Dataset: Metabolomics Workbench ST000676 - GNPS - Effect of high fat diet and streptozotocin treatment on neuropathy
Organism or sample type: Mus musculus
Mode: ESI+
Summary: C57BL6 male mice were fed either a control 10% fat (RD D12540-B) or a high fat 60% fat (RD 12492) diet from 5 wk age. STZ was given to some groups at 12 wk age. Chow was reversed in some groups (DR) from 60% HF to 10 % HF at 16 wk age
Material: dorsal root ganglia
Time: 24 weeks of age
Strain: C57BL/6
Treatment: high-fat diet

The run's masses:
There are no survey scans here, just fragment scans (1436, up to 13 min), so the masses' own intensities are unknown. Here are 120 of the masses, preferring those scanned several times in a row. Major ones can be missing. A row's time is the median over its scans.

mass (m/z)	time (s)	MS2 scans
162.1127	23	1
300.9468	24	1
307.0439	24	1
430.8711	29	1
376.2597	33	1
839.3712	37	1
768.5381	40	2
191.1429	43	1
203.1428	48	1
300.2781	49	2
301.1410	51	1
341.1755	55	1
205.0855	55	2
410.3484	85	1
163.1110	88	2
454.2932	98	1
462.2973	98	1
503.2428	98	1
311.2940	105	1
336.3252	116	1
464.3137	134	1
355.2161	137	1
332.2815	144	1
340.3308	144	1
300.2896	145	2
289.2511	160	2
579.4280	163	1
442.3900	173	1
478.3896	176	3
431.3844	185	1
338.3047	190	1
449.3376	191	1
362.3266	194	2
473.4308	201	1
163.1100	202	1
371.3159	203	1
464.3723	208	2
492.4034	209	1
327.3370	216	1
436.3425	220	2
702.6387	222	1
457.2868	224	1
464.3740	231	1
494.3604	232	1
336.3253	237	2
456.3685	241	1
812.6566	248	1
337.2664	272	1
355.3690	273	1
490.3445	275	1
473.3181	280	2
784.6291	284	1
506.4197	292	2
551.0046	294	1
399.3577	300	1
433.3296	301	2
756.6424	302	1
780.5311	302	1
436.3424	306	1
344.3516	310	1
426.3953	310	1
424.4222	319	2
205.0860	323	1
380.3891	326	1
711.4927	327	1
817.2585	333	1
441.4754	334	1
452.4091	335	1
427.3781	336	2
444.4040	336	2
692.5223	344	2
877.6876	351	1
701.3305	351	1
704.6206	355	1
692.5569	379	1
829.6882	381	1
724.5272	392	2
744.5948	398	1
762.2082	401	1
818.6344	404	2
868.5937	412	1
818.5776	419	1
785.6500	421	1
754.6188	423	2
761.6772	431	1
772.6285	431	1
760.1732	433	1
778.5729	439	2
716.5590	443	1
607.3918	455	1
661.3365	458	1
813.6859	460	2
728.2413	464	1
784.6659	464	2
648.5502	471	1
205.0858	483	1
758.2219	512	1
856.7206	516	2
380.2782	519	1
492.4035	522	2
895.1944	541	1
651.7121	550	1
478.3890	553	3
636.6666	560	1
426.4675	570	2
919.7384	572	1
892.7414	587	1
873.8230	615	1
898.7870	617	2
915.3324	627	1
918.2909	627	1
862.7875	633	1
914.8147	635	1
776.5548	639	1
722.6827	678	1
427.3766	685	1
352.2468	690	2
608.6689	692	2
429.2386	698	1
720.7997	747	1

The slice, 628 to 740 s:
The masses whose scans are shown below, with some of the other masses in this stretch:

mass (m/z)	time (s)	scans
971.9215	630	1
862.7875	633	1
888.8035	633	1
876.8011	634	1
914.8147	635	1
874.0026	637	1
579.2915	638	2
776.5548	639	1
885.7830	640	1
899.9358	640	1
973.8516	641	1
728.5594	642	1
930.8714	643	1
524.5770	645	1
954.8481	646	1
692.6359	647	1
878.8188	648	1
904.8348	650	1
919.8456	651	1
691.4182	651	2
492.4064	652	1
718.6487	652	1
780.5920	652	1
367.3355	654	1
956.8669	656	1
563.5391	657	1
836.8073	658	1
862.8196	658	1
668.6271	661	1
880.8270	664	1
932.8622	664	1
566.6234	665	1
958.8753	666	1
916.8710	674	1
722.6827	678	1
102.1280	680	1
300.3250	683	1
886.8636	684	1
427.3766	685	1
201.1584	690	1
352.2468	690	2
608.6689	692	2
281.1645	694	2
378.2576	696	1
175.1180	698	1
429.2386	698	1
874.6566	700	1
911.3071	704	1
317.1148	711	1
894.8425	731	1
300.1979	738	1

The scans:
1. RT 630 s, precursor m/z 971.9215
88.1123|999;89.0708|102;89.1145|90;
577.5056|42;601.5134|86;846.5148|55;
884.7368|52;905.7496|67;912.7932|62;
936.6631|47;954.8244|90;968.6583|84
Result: By mass alone: 89.0708 C3H9N2O+, 88.1123 C5H14N+.

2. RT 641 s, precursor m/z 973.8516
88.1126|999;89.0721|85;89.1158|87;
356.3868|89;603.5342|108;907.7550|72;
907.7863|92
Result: By mass alone: 89.0721 C3H9N2O+, 88.1126 C5H14N+.

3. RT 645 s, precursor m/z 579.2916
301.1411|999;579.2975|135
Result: Composition C32H44NaO8+; not identified further. This scan alone may not settle the call.

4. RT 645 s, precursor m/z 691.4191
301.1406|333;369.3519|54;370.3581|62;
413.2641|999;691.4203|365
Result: Best ion formula, uncertain: C40H60NaO8+.
Peak formulas, by exact mass: 301.1406 C16H22NaO4+ | 369.3519 C27H45+ | 413.2641 C24H38NaO4+ | 691.4203 C40H60NaO8+ precursor

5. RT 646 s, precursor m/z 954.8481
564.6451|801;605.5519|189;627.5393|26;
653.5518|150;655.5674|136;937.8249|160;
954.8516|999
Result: Composition C61H112NO6+; not identified further.
Peak formulas, by exact mass: 564.6451 C39H82N+ | 605.5519 C39H73O4+ | 653.5518 C43H73O4+ | 655.5674 C43H75O4+ | 937.8249 C61H109O6+ (loss of NH3) | 954.8516 C61H112NO6+ precursor

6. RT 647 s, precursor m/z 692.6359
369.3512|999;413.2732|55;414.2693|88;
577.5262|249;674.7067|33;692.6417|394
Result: [M+NH4]+ of CE 20:3, C47H78O2 (rule-based lipid annotation). The chain is known only by its carbons and double bonds.
Peak formulas, by exact mass: 369.3512 C27H45+

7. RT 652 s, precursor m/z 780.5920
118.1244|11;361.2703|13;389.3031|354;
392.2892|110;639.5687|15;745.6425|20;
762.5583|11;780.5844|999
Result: Composition C45H83NO7P+; not identified further.
Peak formulas, by exact mass: 389.3031 C25H41O3+ | 392.2892 C20H43NO4P+ | 639.5687 C43H75O3+ | 780.5844 C45H83NO7P+ precursor

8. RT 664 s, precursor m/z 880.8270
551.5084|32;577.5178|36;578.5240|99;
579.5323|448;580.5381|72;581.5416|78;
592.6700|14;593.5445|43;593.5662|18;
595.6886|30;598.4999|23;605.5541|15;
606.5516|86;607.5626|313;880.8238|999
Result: Tentative: TG 52:0 (C55H106O6, [M+NH4]+).
Peak formulas, by exact mass: 579.5323 C37H71O4+ | 607.5626 C39H75O4+ | 880.8238 C55H110NO6+ precursor

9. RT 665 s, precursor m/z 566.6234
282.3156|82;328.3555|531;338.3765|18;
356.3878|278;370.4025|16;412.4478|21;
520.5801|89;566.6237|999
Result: Composition C38H80NO+; not identified further.
Candidates for C38H79NO [M+H]+, with the chance of each: N-ethyl-N-octadecyloctadecan-1-amine oxide, CCCCCCCCCCCCCCCCCC[N+]([O-])(CC)CCCCCCCCCCCCCCCCCC (7%) | N-ethoxy-N-octadecyloctadecan-1-amine, CCCCCCCCCCCCCCCCCCN(CCCCCCCCCCCCCCCCCC)OCC (5%) | other (88%)
Peak formulas, by exact mass: 282.3156 C19H40N+ | 328.3555 C21H46NO+ | 356.3878 C23H50NO+ | 520.5801 C36H74N+ (loss of C2H6O) | 566.6237 C38H80NO+ precursor

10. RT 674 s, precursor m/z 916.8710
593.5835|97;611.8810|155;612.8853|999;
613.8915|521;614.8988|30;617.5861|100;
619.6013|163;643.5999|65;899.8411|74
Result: Best ion formula, uncertain: C59H114NO5+. This scan alone may not settle the call.

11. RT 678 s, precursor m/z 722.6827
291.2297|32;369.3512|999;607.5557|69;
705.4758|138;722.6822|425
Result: Lipid: CE 22:2 (C49H84O2, [M+NH4]+). The chain is known only by its carbons and double bonds.
Peak formulas, by exact mass: 369.3512 C27H45+ | 722.6822 C49H88NO2+ precursor

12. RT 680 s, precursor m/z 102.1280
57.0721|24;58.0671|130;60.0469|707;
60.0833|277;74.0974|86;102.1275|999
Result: Ion C6H16N+, likely [M+H]+ of C6H15N; structure open.

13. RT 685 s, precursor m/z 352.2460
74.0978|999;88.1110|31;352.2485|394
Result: Best ion formula, uncertain: C20H34NO4+. This scan alone may not settle the call.

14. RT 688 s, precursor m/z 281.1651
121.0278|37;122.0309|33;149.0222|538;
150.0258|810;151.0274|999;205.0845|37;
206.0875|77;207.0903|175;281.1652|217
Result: Best ion formula, uncertain: C16H23O4+. What was isolated is the M+2 isotope of that ion.

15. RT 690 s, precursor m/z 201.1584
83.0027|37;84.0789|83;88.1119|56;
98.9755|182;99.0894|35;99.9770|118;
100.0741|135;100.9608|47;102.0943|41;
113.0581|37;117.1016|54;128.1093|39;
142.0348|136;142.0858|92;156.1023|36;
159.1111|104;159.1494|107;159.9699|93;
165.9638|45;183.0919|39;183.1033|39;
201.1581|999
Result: Precursor loses C3H6 to 159.1111, C3H9N to 142.0858. By mass alone: 117.1016 C5H13N2O+, 88.1119 C5H14N+.

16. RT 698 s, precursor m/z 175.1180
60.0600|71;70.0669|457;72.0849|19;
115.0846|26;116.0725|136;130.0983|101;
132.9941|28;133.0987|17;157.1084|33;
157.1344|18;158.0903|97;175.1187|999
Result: Best ion formula, uncertain: C6H15N4O2+. This scan alone may not settle the call.

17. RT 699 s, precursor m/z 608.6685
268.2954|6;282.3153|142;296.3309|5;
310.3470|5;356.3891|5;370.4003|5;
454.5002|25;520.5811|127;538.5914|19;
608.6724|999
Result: Composition C41H86NO+; not identified further.
Peak formulas, by exact mass: 282.3153 C19H40N+ | 454.5002 C30H64NO+ | 520.5811 C36H74N+ (loss of C5H12O) | 538.5914 C36H76NO+ (loss of C5H10) | 608.6724 C41H86NO+ precursor

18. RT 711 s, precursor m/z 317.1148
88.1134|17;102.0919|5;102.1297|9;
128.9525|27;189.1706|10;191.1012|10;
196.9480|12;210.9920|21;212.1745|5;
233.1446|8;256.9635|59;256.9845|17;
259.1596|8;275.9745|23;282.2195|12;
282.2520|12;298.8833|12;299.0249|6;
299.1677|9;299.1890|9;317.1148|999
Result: Best ion formula, uncertain: C16H22KO4+. Another ion of the same compound would help confirm this.

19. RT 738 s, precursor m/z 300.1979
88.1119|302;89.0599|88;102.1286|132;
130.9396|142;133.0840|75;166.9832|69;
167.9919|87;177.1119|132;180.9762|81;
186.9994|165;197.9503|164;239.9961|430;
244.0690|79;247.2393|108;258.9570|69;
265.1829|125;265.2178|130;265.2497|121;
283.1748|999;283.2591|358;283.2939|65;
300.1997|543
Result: By mass alone: 102.1286 C6H16N+, 89.0599 C4H9O2+, 88.1119 C5H14N+.

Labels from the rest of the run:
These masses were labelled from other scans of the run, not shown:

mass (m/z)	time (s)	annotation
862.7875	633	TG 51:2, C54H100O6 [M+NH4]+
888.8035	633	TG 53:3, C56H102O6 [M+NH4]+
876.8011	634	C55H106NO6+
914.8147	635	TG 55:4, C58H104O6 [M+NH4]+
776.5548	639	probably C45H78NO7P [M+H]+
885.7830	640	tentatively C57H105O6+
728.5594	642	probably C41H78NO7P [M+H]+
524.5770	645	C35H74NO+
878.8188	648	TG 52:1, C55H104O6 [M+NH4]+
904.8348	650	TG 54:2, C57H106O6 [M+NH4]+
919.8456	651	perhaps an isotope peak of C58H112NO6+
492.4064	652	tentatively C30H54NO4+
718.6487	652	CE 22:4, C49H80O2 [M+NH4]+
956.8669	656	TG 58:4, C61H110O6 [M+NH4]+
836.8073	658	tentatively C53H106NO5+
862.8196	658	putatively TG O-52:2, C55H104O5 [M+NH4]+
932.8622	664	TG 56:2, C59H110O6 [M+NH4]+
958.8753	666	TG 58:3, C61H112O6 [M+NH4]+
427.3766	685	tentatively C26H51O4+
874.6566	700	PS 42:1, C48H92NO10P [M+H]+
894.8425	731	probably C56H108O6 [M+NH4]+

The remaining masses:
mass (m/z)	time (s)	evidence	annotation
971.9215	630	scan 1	not assigned
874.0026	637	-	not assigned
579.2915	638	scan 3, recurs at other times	probably C32H44NaO8+ (perhaps background, or a peak's tail)
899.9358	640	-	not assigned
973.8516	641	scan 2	not assigned
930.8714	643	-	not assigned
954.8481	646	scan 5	C61H112NO6+
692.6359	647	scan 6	CE 20:3, C47H78O2 [M+NH4]+
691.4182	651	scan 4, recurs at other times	tentatively C40H60NaO8+ (perhaps background, or a peak's tail)
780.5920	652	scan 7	C45H83NO7P+
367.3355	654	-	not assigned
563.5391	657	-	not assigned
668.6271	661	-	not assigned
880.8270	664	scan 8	tentatively TG 52:0 or an isomer, C55H106O6 [M+NH4]+
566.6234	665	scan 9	C38H80NO+
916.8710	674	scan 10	tentatively C59H114NO5+
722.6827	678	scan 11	CE 22:2, C49H84O2 [M+NH4]+
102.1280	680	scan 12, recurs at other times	probably C6H15N [M+H]+ (perhaps background, or a peak's tail)
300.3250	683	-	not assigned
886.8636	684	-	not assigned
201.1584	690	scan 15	not assigned
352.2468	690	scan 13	tentatively C20H34NO4+
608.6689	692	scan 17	C41H86NO+
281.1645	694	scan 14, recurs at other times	perhaps an isotope peak of C16H23O4+ (perhaps background, or a peak's tail)
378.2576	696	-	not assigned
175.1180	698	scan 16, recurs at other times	tentatively C6H15N4O2+ (perhaps background, or a peak's tail)
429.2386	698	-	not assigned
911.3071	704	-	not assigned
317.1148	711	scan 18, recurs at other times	tentatively C16H22KO4+ (perhaps background, or a peak's tail)
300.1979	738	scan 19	not assigned